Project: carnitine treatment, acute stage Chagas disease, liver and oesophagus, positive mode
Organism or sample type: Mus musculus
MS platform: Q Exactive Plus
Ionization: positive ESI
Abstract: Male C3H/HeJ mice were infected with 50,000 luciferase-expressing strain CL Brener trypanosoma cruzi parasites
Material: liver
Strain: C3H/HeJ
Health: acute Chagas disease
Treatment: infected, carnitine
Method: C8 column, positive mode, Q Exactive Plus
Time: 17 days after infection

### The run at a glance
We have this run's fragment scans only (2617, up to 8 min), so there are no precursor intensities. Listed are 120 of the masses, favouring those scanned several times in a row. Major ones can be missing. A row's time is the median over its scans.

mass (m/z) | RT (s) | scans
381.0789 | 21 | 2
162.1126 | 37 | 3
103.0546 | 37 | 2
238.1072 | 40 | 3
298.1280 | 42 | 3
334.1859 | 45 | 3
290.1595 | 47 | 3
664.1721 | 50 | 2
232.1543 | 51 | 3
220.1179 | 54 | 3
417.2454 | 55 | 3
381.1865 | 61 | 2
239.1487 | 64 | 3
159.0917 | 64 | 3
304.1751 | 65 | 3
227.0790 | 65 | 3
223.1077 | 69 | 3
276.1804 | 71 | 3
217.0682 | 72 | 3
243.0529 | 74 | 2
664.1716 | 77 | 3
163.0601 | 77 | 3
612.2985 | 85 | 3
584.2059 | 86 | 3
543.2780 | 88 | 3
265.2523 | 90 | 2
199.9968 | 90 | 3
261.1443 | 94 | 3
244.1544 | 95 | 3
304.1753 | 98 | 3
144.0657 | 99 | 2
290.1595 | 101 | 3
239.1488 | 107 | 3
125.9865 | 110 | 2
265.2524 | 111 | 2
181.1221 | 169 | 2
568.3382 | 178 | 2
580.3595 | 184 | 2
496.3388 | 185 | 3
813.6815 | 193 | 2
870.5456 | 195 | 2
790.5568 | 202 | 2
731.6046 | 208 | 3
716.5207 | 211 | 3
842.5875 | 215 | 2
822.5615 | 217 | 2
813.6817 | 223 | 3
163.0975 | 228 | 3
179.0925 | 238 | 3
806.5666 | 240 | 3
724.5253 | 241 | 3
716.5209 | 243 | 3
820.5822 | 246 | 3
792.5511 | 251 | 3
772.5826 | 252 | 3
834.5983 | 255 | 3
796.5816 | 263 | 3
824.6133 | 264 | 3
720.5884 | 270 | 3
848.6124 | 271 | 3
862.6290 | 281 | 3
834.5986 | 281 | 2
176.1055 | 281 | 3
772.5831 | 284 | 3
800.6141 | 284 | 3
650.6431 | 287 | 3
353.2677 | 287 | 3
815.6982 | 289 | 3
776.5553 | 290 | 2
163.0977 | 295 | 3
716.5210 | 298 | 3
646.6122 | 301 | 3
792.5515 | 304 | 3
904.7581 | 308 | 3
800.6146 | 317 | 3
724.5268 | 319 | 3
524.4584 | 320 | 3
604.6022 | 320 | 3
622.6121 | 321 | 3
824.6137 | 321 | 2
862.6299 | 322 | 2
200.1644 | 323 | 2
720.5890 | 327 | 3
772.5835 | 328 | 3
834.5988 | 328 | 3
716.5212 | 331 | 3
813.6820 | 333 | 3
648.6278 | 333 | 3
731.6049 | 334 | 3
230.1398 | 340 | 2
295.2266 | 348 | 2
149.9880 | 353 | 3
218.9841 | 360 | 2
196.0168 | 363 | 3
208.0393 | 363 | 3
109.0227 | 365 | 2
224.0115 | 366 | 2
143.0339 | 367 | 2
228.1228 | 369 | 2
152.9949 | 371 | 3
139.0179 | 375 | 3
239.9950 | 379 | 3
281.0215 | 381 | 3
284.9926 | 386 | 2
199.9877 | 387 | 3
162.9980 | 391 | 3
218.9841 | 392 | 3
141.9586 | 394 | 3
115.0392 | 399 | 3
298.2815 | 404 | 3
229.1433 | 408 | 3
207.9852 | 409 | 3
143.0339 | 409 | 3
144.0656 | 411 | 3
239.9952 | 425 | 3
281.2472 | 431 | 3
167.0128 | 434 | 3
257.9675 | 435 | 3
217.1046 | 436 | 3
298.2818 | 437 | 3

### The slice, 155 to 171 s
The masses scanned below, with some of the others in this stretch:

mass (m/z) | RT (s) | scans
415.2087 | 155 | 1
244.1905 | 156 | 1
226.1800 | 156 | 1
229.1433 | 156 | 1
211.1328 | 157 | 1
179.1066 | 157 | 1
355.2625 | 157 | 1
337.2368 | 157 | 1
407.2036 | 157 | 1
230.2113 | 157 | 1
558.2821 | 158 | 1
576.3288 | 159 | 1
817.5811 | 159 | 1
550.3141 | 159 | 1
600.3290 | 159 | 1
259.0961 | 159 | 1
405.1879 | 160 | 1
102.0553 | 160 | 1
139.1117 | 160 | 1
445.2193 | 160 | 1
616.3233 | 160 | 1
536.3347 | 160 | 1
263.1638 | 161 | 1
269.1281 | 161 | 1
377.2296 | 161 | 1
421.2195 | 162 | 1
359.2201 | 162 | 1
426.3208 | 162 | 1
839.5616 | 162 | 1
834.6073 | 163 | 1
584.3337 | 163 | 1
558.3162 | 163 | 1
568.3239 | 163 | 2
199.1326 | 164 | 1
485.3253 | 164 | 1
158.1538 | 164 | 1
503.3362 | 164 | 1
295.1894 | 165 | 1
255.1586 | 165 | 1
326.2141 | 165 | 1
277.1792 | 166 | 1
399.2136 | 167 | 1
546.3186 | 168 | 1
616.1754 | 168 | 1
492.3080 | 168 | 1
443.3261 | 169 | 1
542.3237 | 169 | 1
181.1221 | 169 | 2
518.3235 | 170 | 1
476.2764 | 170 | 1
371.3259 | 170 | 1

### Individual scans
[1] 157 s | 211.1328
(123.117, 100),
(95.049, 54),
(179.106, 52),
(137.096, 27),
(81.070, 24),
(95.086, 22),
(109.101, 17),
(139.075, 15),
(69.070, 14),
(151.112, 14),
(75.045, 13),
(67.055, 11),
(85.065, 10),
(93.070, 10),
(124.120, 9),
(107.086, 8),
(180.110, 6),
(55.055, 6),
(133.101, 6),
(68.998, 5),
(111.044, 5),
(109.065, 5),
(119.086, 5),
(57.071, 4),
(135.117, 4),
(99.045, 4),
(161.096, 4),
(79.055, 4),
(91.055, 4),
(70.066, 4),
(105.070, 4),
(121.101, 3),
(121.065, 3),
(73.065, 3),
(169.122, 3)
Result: Composition C12H19O3+; not identified further.
Peak formulas, by exact mass:
- 55.055 C4H7+
- 57.071 C4H9+
- 67.055 C5H7+
- 68.998 C3HO2+
- 69.070 C5H9+
- 75.045 C3H7O2+
- 81.070 C6H9+
- 85.065 C5H9O+
- 93.070 C7H9+
- 95.049 C6H7O+
- 95.086 C7H11+
- 107.086 C8H11+
- 109.065 C7H9O+
- 109.101 C8H13+
- 111.044 C6H7O2+
- 119.086 C9H11+ (C3H8O3 lost)
- 123.117 C9H15+ (C3H4O3 lost)
- 133.101 C10H13+ (C2H6O3 lost)
- 137.096 C9H13O+ (C3H6O2 lost)
- 139.075 C8H11O2+ (C4H8O lost)
- 151.112 C10H15O+ (C2H4O2 lost)
- 179.106 C11H15O2+ (CH4O lost)

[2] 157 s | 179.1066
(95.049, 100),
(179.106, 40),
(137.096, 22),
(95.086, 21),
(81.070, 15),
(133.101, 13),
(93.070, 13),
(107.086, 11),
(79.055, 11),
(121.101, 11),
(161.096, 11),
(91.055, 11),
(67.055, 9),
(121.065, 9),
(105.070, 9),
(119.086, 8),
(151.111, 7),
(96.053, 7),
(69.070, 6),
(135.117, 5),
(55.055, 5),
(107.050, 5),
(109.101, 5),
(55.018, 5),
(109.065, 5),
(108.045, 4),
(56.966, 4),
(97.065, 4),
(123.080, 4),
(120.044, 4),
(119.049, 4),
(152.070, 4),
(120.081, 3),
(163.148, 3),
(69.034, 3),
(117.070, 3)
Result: Composition C11H15O2+; not identified further.
Peak formulas, by exact mass:
- 55.018 C3H3O+
- 55.055 C4H7+
- 67.055 C5H7+
- 69.070 C5H9+
- 79.055 C6H7+
- 81.070 C6H9+ (C5H6O2 lost)
- 91.055 C7H7+ (C4H8O2 lost)
- 93.070 C7H9+ (C4H6O2 lost)
- 95.049 C6H7O+ (C5H8O lost)
- 95.086 C7H11+ (C4H4O2 lost)
- 105.070 C8H9+ (C3H6O2 lost)
- 107.050 C7H7O+ (C4H8O lost)
- 107.086 C8H11+ (C3H4O2 lost)
- 109.065 C7H9O+ (C4H6O lost)
- 109.101 C8H13+ (C3H2O2 lost)
- 119.086 C9H11+ (C2H4O2 lost)
- 121.065 C8H9O+ (C3H6O lost)
- 121.101 C9H13+ (C2H2O2 lost)
- 133.101 C10H13+ (CH2O2 lost)
- 135.117 C10H15+ (CO2 lost)
- 137.096 C9H13O+ (C2H2O lost)
- 151.111 C10H15O+ (CO lost)
- 161.096 C11H13O+ (H2O lost)
- 179.106 precursor

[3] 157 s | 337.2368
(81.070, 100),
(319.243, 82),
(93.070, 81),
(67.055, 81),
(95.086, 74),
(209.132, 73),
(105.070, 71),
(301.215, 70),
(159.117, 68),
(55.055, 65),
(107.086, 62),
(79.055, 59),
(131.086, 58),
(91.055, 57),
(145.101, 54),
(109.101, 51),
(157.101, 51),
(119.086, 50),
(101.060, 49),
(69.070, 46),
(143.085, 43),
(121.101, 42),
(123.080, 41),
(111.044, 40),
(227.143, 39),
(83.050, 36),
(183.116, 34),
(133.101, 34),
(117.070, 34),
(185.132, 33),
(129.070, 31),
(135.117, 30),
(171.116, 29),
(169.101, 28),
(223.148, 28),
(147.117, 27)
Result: Composition C20H33O4+; not identified further.
Peak formulas, by exact mass:
- 55.055 C4H7+
- 67.055 C5H7+
- 69.070 C5H9+
- 79.055 C6H7+
- 81.070 C6H9+
- 83.050 C5H7O+
- 91.055 C7H7+
- 93.070 C7H9+
- 95.086 C7H11+
- 101.060 C5H9O2+
- 105.070 C8H9+
- 107.086 C8H11+
- 109.101 C8H13+
- 111.044 C6H7O2+
- 117.070 C9H9+
- 119.086 C9H11+
- 121.101 C9H13+
- 123.080 C8H11O+
- 129.070 C10H9+
- 131.086 C10H11+
- 133.101 C10H13+
- 135.117 C10H15+
- 143.085 C11H11+
- 145.101 C11H13+
- 147.117 C11H15+
- 157.101 C12H13+
- 159.117 C12H15+
- 169.101 C13H13+
- 171.116 C13H15+
- 183.116 C14H15+
- 185.132 C14H17+
- 223.148 C17H19+
- 301.215 C20H29O2+ (2 H2O lost)

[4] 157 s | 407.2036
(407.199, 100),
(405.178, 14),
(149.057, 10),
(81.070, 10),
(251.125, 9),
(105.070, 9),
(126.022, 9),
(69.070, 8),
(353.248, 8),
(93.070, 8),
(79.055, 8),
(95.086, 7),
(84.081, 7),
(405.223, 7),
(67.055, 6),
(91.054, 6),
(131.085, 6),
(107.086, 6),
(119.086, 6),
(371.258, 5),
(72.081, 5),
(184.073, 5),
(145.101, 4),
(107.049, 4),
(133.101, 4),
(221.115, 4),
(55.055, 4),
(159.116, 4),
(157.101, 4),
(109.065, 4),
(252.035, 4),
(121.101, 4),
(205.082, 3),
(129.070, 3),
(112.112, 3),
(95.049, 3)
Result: By mass alone: 159.116 C12H15+, 157.101 C12H13+, 145.101 C11H13+, 133.101 C10H13+, 131.085 C10H11+, 129.070 C10H9+, 121.101 C9H13+, 119.086 C9H11+, 112.112 C7H14N+, 109.065 C7H9O+, 107.086 C8H11+, 107.049 C7H7O+, 105.070 C8H9+, 95.086 C7H11+, 93.070 C7H9+, 91.054 C7H7+, 84.081 C5H10N+, 81.070 C6H9+, 79.055 C6H7+, 72.081 C4H10N+, 69.070 C5H9+, 67.055 C5H7+, 55.055 C4H7+. Possible markers: 91.054 (benzyl or tropylium), 84.081 (lysine or pipecolate immonium).

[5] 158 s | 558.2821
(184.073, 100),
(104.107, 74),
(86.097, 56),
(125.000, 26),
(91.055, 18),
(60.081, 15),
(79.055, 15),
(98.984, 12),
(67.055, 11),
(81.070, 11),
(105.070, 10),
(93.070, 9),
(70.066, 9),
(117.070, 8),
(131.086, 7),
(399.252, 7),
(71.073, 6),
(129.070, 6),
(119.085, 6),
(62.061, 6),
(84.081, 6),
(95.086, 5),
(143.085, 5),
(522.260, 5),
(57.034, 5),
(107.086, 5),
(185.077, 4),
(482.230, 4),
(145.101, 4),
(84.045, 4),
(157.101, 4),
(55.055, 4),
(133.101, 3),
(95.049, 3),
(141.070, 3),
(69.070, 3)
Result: Ranked ion formulas (unconfirmed): C27H45NO9P+, score 0.63. If right, neutral C27H44NO9P, [M+H]+. If C27H45NO9P+: peaks explained: 522.260 C27H41NO7P+, 482.230 C24H37NO7P+, 399.252 C18H40O7P+, 184.073 C5H15NO4P+, 145.101 C11H13+, 143.085 C11H11+, 131.086 C10H11+, 129.070 C10H9+, 125.000 C2H6O4P+, 119.085 C9H11+, 117.070 C9H9+, 107.086 C8H11+, 105.070 C8H9+, 104.107 C5H14NO+, 98.984 H4O4P+, 95.086 C7H11+, 93.070 C7H9+, 91.055 C7H7+, 86.097 C5H12N+, 84.081 C5H10N+, 81.070 C6H9+, 79.055 C6H7+, 70.066 C4H8N+, 67.055 C5H7+, 62.061 C2H8NO+, 60.081 C3H10N+, 57.034 C3H5O+.

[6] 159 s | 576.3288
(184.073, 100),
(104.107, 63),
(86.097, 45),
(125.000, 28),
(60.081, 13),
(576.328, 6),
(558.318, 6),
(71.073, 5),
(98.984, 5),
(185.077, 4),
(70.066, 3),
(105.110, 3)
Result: Likely formula C28H50NO9P ([M+H]+, ion C28H51NO9P+).
Peak formulas, by exact mass:
- 60.081 C3H10N+
- 86.097 C5H12N+
- 98.984 H4O4P+
- 104.107 C5H14NO+
- 125.000 C2H6O4P+
- 184.073 C5H15NO4P+
- 558.318 C28H49NO8P+ (H2O lost)
- 576.328 precursor

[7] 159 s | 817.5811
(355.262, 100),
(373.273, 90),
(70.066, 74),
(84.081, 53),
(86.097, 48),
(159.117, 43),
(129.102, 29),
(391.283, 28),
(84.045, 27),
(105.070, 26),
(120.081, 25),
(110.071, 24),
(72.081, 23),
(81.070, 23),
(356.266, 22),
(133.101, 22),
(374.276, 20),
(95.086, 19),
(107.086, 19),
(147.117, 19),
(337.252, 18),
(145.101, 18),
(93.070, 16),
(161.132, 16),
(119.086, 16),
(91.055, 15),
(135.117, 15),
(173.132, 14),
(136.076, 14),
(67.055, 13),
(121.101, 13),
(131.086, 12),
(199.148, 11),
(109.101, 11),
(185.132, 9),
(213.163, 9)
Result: By mass alone: 173.132 C13H17+, 161.132 C12H17+, 159.117 C12H15+, 147.117 C11H15+, 145.101 C11H13+, 135.117 C10H15+, 133.101 C10H13+, 131.086 C10H11+, 121.101 C9H13+, 120.081 C8H10N+, 119.086 C9H11+, 110.071 C5H8N3+, 109.101 C8H13+, 107.086 C8H11+, 105.070 C8H9+, 95.086 C7H11+, 93.070 C7H9+, 91.055 C7H7+, 86.097 C5H12N+, 84.081 C5H10N+, 84.045 C4H6NO+, 81.070 C6H9+, 72.081 C4H10N+, 70.066 C4H8N+, 67.055 C5H7+. Possible markers: 120.081 (phenylalanine immonium), 110.071 (histidine immonium), 84.081 (lysine or pipecolate immonium).

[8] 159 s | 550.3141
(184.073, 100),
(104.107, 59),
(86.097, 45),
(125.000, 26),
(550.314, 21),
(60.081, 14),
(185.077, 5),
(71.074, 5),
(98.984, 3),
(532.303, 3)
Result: Composition C26H49NO9P+; not identified further. Class: Glycerophospholipids.
Peak formulas, by exact mass:
- 60.081 C3H10N+
- 86.097 C5H12N+
- 104.107 C5H14NO+
- 125.000 C2H6O4P+
- 184.073 C5H15NO4P+
- 550.314 precursor

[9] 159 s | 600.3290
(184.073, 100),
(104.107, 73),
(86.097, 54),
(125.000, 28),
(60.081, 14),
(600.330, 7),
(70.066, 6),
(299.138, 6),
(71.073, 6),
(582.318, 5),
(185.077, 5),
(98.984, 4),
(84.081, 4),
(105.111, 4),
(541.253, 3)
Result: Likely formula C30H50NO9P ([M+H]+, ion C30H51NO9P+). Class: Glycerophospholipids.
Peak formulas, by exact mass:
- 60.081 C3H10N+
- 70.066 C4H8N+
- 84.081 C5H10N+
- 86.097 C5H12N+
- 98.984 H4O4P+
- 104.107 C5H14NO+
- 125.000 C2H6O4P+
- 184.073 C5H15NO4P+
- 582.318 C30H49NO8P+ (H2O lost)
- 600.330 precursor

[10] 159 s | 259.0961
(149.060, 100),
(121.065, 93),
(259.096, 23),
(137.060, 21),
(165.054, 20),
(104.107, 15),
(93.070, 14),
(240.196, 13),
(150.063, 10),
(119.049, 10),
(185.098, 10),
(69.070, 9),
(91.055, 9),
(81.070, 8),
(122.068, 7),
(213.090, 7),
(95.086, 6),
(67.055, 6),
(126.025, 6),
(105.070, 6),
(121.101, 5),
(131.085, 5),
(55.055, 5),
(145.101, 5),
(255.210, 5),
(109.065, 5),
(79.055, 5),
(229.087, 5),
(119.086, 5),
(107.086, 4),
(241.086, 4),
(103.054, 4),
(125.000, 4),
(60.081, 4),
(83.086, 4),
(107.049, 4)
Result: Composition C15H15O4+; not identified further. Class: Stilbenes.
Peak formulas, by exact mass:
- 55.055 C4H7+
- 67.055 C5H7+
- 69.070 C5H9+
- 79.055 C6H7+
- 81.070 C6H9+
- 91.055 C7H7+
- 93.070 C7H9+
- 95.086 C7H11+
- 103.054 C8H7+
- 105.070 C8H9+
- 107.086 C8H11+
- 109.065 C7H9O+
- 119.049 C8H7O+
- 119.086 C9H11+
- 121.065 C8H9O+
- 131.085 C10H11+
- 137.060 C8H9O2+
- 145.101 C11H13+
- 149.060 C9H9O2+
- 165.054 C9H9O3+ (C6H6O lost)
- 213.090 C14H13O2+ (CH2O2 lost)
- 229.087 C14H13O3+ (CH2O lost)
- 241.086 C15H13O3+ (H2O lost)
- 259.096 precursor

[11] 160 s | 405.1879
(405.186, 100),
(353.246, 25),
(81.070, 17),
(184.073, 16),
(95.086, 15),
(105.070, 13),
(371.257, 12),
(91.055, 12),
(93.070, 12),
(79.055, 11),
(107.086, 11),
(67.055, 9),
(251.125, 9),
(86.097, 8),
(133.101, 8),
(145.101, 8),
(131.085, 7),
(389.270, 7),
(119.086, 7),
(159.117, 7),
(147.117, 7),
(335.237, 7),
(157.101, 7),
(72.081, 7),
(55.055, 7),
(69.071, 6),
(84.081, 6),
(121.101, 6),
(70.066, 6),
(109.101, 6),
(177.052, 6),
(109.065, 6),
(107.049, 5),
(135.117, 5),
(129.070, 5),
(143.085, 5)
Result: By mass alone: 159.117 C12H15+, 157.101 C12H13+, 147.117 C11H15+, 145.101 C11H13+, 143.085 C11H11+, 135.117 C10H15+, 133.101 C10H13+, 131.085 C10H11+, 129.070 C10H9+, 121.101 C9H13+, 119.086 C9H11+, 109.101 C8H13+, 109.065 C7H9O+, 107.086 C8H11+, 105.070 C8H9+, 95.086 C7H11+, 93.070 C7H9+, 91.055 C7H7+, 86.097 C5H12N+, 84.081 C5H10N+, 81.070 C6H9+, 79.055 C6H7+, 72.081 C4H10N+, 70.066 C4H8N+, 69.071 C5H9+, 67.055 C5H7+, 55.055 C4H7+. Possible markers: 91.055 (benzyl or tropylium), 84.081 (lysine or pipecolate immonium), 70.066 (proline immonium).

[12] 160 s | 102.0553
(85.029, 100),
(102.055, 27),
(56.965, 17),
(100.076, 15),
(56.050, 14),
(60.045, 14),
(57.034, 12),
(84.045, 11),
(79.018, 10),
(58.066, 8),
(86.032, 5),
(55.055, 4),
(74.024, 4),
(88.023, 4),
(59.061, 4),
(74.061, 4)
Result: Likely formula C4H7NO2 ([M+H]+, ion C4H8NO2+).
Peak formulas, by exact mass:
- 56.050 C3H6N+ (CH2O2 lost)
- 57.034 C3H5O+ (CH3NO lost)
- 58.066 C3H8N+ (CO2 lost)
- 60.045 C2H6NO+ (C2H2O lost)
- 84.045 C4H6NO+ (H2O lost)
- 85.029 C4H5O2+ (NH3 lost)
- 102.055 precursor

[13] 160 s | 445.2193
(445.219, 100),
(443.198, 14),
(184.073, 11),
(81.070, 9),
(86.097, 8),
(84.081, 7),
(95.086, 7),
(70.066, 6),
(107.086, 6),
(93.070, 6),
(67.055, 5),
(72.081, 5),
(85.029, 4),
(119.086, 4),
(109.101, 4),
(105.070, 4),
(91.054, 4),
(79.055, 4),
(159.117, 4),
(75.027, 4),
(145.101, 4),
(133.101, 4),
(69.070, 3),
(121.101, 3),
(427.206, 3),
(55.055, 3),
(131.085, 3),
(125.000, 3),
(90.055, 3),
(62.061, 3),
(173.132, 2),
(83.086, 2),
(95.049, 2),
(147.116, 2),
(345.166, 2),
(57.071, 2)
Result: By mass alone: 173.132 C13H17+, 159.117 C12H15+, 147.116 C11H15+, 145.101 C11H13+, 133.101 C10H13+, 131.085 C10H11+, 121.101 C9H13+, 119.086 C9H11+, 109.101 C8H13+, 107.086 C8H11+, 105.070 C8H9+, 95.086 C7H11+, 95.049 C6H7O+, 93.070 C7H9+, 91.054 C7H7+, 90.055 C3H8NO2+, 86.097 C5H12N+, 85.029 C4H5O2+, 84.081 C5H10N+, 83.086 C6H11+, 81.070 C6H9+, 79.055 C6H7+, 72.081 C4H10N+, 70.066 C4H8N+, 69.070 C5H9+, 67.055 C5H7+, 62.061 C2H8NO+, 57.071 C4H9+, 55.055 C4H7+. Possible markers: 91.054 (benzyl or tropylium), 84.081 (lysine or pipecolate immonium), 70.066 (proline immonium).

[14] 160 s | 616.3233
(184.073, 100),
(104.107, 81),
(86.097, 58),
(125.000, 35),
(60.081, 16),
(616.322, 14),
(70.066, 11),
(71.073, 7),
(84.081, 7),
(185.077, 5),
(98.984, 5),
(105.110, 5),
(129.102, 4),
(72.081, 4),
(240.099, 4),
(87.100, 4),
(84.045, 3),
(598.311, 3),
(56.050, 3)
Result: Tentatively the lipid LPC 22:6;O3 (C30H50NO10P, [M+H]+).
Peak formulas, by exact mass:
- 60.081 C3H10N+
- 70.066 C4H8N+
- 72.081 C4H10N+
- 84.081 C5H10N+
- 86.097 C5H12N+
- 98.984 H4O4P+
- 104.107 C5H14NO+
- 125.000 C2H6O4P+
- 184.073 C5H15NO4P+
- 616.322 precursor

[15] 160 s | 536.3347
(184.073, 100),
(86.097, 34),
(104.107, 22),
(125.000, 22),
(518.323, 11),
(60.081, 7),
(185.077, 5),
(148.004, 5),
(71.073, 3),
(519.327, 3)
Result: Likely formula C26H50NO8P ([M+H]+, ion C26H51NO8P+).
Peak formulas, by exact mass:
- 60.081 C3H10N+
- 86.097 C5H12N+
- 104.107 C5H14NO+
- 125.000 C2H6O4P+
- 184.073 C5H15NO4P+
- 518.323 C26H49NO7P+ (H2O lost)

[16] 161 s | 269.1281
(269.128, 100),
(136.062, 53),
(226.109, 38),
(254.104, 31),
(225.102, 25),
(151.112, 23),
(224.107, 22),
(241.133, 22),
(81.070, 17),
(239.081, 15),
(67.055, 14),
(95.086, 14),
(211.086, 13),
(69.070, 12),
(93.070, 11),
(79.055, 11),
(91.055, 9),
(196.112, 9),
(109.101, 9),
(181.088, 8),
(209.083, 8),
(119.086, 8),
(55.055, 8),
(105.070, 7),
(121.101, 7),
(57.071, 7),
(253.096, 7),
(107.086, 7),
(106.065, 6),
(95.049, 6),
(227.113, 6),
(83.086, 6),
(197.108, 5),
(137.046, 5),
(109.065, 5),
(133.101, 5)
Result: Ion formula probably C16H17N2O2+. This spectrum alone may not be enough to confirm it.
Peak formulas, by exact mass:
- 55.055 C4H7+
- 57.071 C4H9+
- 67.055 C5H7+
- 69.070 C5H9+
- 79.055 C6H7+
- 81.070 C6H9+
- 83.086 C6H11+
- 91.055 C7H7+
- 93.070 C7H9+
- 95.049 C6H7O+
- 95.086 C7H11+
- 105.070 C8H9+
- 106.065 C7H8N+
- 107.086 C8H11+
- 109.065 C7H9O+
- 109.101 C8H13+
- 119.086 C9H11+
- 121.101 C9H13+
- 133.101 C10H13+
- 181.088 C13H11N+•
- 196.112 C14H14N+ (C2H3NO2 lost)
- 197.108 C13H13N2+ (C3H4O2 lost)
- 209.083 C14H11NO+•
- 211.086 C13H11N2O+ (C3H6O lost)
- 224.107 C15H14NO+ (CH3NO lost)
- 225.102 C14H13N2O+ (C2H4O lost)
- 226.109 C14H14N2O+•
- 239.081 C14H11N2O2+ (C2H6 lost)
- 241.133 C15H17N2O+ (CO lost)
- 253.096 C15H13N2O2+ (CH4 lost)
- 254.104 C15H14N2O2+•
- 269.128 precursor

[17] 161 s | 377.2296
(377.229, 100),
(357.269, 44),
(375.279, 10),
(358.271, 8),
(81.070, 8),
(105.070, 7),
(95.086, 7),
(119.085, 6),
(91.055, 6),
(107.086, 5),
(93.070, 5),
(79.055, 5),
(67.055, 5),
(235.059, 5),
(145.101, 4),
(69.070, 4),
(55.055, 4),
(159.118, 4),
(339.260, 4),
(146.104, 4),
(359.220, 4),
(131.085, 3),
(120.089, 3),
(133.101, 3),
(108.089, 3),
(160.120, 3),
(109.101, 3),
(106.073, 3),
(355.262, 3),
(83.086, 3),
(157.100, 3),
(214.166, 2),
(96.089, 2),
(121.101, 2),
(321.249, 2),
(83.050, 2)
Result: Likely formula C20H34O5 ([M+Na]+, ion C20H34NaO5+).
Peak formulas, by exact mass:
- 55.055 C4H7+
- 67.055 C5H7+
- 69.070 C5H9+
- 79.055 C6H7+
- 81.070 C6H9+
- 83.050 C5H7O+
- 83.086 C6H11+
- 91.055 C7H7+
- 93.070 C7H9+
- 95.086 C7H11+
- 105.070 C8H9+
- 107.086 C8H11+
- 109.101 C8H13+
- 119.085 C9H11+
- 121.101 C9H13+
- 131.085 C10H11+
- 133.101 C10H13+
- 145.101 C11H13+
- 159.118 C12H15+
- 235.059 C10H12NaO5+
- 359.220 C20H32NaO4+ (H2O lost)
- 377.229 precursor

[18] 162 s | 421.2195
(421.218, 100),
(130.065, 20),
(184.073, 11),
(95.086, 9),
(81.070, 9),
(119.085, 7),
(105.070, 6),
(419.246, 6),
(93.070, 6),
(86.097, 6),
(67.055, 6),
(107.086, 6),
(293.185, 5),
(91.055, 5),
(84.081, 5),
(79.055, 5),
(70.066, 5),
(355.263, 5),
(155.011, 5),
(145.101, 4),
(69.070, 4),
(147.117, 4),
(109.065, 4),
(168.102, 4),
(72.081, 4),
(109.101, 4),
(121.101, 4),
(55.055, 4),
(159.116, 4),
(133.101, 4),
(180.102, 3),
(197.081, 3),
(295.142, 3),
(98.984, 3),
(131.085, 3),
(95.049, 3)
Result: By mass alone: 159.116 C12H15+, 147.117 C11H15+, 145.101 C11H13+, 133.101 C10H13+, 131.085 C10H11+, 130.065 C9H8N+, 121.101 C9H13+, 119.085 C9H11+, 109.101 C8H13+, 107.086 C8H11+, 105.070 C8H9+, 95.086 C7H11+, 95.049 C6H7O+, 93.070 C7H9+, 91.055 C7H7+, 86.097 C5H12N+, 84.081 C5H10N+, 81.070 C6H9+, 79.055 C6H7+, 72.081 C4H10N+, 70.066 C4H8N+, 69.070 C5H9+, 67.055 C5H7+, 55.055 C4H7+. Possible markers: 130.065 (indole methylene), 91.055 (benzyl or tropylium), 84.081 (lysine or pipecolate immonium).

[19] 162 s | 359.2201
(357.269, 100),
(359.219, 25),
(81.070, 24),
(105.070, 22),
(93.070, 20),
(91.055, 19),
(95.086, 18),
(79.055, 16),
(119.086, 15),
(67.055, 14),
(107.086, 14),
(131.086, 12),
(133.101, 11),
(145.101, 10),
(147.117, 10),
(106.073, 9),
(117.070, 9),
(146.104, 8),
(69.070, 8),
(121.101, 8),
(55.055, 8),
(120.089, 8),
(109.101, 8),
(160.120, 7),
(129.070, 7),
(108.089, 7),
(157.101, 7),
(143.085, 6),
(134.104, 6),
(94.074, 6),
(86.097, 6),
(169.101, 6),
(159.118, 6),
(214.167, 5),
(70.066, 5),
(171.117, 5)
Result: Ion formula probably C22H31O4+.
Peak formulas, by exact mass:
- 55.055 C4H7+
- 67.055 C5H7+
- 69.070 C5H9+
- 79.055 C6H7+
- 81.070 C6H9+
- 91.055 C7H7+
- 93.070 C7H9+
- 95.086 C7H11+
- 105.070 C8H9+
- 107.086 C8H11+
- 109.101 C8H13+
- 117.070 C9H9+
- 119.086 C9H11+
- 121.101 C9H13+
- 129.070 C10H9+
- 131.086 C10H11+
- 133.101 C10H13+
- 143.085 C11H11+
- 145.101 C11H13+
- 147.117 C11H15+
- 157.101 C12H13+
- 159.118 C12H15+
- 169.101 C13H13+
- 171.117 C13H15+
- 359.219 precursor

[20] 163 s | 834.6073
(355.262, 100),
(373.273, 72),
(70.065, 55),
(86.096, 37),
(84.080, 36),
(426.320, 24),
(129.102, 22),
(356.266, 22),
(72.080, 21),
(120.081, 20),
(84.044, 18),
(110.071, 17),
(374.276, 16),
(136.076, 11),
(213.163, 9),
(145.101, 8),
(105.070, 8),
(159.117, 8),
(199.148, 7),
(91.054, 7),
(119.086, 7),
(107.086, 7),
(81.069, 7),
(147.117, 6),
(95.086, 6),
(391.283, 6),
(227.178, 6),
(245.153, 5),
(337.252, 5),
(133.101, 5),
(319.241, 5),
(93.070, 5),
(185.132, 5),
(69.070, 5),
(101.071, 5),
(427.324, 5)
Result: Tentatively cholic acid, CC(CCC(=O)O)C1CCC2C3C(O)CC4CC(O)CCC4(C)C3CC(O)C12C (C24H40O5, [2M+NH4]+). Class: Steroids and steroid derivatives. This ion alone may not settle the call.
Peak formulas, by exact mass:
- 69.070 C5H9+
- 70.065 C4H8N+
- 72.080 C4H10N+
- 81.069 C6H9+
- 84.044 C4H6NO+
- 84.080 C5H10N+
- 86.096 C5H12N+
- 91.054 C7H7+
- 93.070 C7H9+
- 95.086 C7H11+
- 105.070 C8H9+
- 107.086 C8H11+
- 119.086 C9H11+
- 120.081 C8H10N+
- 133.101 C10H13+
- 136.076 C8H10NO+
- 145.101 C11H13+
- 147.117 C11H15+
- 159.117 C12H15+
- 185.132 C14H17+
- 199.148 C15H19+
- 213.163 C16H21+
- 245.153 C16H21O2+
- 337.252 C24H33O+
- 355.262 C24H35O2+
- 373.273 C24H37O3+
- 426.320 C24H44NO5+

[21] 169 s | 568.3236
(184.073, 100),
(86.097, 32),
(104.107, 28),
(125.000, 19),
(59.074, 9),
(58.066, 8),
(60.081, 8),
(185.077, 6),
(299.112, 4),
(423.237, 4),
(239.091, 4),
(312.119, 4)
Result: Tentatively the lipid PC 18:1;O2 (C26H50NO10P, [M+H]+).
Peak formulas, by exact mass:
- 58.066 C3H8N+
- 60.081 C3H10N+
- 86.097 C5H12N+
- 104.107 C5H14NO+
- 125.000 C2H6O4P+
- 184.073 C5H15NO4P+
- 299.112 C14H19O7+
- 423.237 C23H35O7+

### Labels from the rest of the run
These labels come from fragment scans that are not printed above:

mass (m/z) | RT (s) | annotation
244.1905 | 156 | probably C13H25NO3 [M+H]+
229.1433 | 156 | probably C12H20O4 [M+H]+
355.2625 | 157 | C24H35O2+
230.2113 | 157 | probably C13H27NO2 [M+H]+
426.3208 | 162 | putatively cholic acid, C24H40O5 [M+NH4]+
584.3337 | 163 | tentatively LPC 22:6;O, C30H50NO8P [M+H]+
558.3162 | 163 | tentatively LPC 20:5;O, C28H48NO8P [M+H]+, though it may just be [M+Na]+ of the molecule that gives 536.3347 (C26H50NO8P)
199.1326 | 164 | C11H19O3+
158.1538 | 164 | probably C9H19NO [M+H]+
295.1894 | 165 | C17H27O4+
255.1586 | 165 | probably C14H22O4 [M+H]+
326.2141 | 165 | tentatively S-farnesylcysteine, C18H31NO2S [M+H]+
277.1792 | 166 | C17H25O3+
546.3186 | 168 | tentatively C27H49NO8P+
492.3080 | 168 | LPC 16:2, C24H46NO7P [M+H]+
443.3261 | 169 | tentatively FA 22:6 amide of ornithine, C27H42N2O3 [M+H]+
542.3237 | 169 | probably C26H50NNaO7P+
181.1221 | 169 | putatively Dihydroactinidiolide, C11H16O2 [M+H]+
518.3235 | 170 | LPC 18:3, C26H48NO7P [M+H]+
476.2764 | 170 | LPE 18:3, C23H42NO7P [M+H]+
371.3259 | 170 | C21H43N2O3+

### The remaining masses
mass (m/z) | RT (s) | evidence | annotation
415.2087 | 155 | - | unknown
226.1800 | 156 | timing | probably [M+H-H2O]+ of the molecule that gives 244.1905 (C13H25NO3)
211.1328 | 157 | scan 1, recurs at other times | C12H19O3+ (perhaps background, or a peak's tail)
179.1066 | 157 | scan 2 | C11H15O2+
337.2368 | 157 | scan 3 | C20H33O4+
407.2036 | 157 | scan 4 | unknown
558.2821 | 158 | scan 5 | unknown
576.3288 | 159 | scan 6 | probably C28H50NO9P [M+H]+
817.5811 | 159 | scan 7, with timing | probably [2M+H]+ of the molecule that gives 426.3208 (putatively cholic acid)
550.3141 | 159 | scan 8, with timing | probably [M+H-H2O]+ of the molecule that gives 568.3239 (tentatively PC 18:1;O2)
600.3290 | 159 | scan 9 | probably C30H50NO9P [M+H]+
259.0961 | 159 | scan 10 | C15H15O4+
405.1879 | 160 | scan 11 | unknown
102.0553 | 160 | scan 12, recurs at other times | probably C4H7NO2 [M+H]+ (perhaps background, or a peak's tail)
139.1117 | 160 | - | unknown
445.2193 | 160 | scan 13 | unknown
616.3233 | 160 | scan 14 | tentatively LPC 22:6;O3, C30H50NO10P [M+H]+
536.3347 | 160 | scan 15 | probably C26H50NO8P [M+H]+
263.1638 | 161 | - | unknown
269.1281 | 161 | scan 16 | tentatively C16H17N2O2+
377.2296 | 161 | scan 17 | probably C20H34O5 [M+Na]+
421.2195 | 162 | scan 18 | unknown
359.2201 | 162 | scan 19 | tentatively C22H31O4+
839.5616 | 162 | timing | probably [2M+Na]+ of the molecule that gives 426.3208 (putatively cholic acid)
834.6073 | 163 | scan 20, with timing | probably [2M+NH4]+ of the molecule that gives 426.3208 (putatively cholic acid)
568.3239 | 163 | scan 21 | tentatively PC 18:1;O2, C26H50NO10P [M+H]+
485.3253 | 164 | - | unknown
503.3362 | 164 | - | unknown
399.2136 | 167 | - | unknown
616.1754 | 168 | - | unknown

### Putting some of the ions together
- At 156 s, 2 masses probably come from one molecule, C13H25NO3: 244.1905 [M+H]+ and 226.1800 [M+H-H2O]+.
- At 162 s, 4 masses probably come from one molecule, putatively cholic acid (C24H40O5): 426.3208 [M+NH4]+, 817.5811 [2M+H]+, 839.5616 [2M+Na]+ and 834.6073 [2M+NH4]+.
- At 163 s, 2 masses probably come from one molecule, tentatively PC 18:1;O2 (C26H50NO10P): 568.3239 [M+H]+ and 550.3141 [M+H-H2O]+.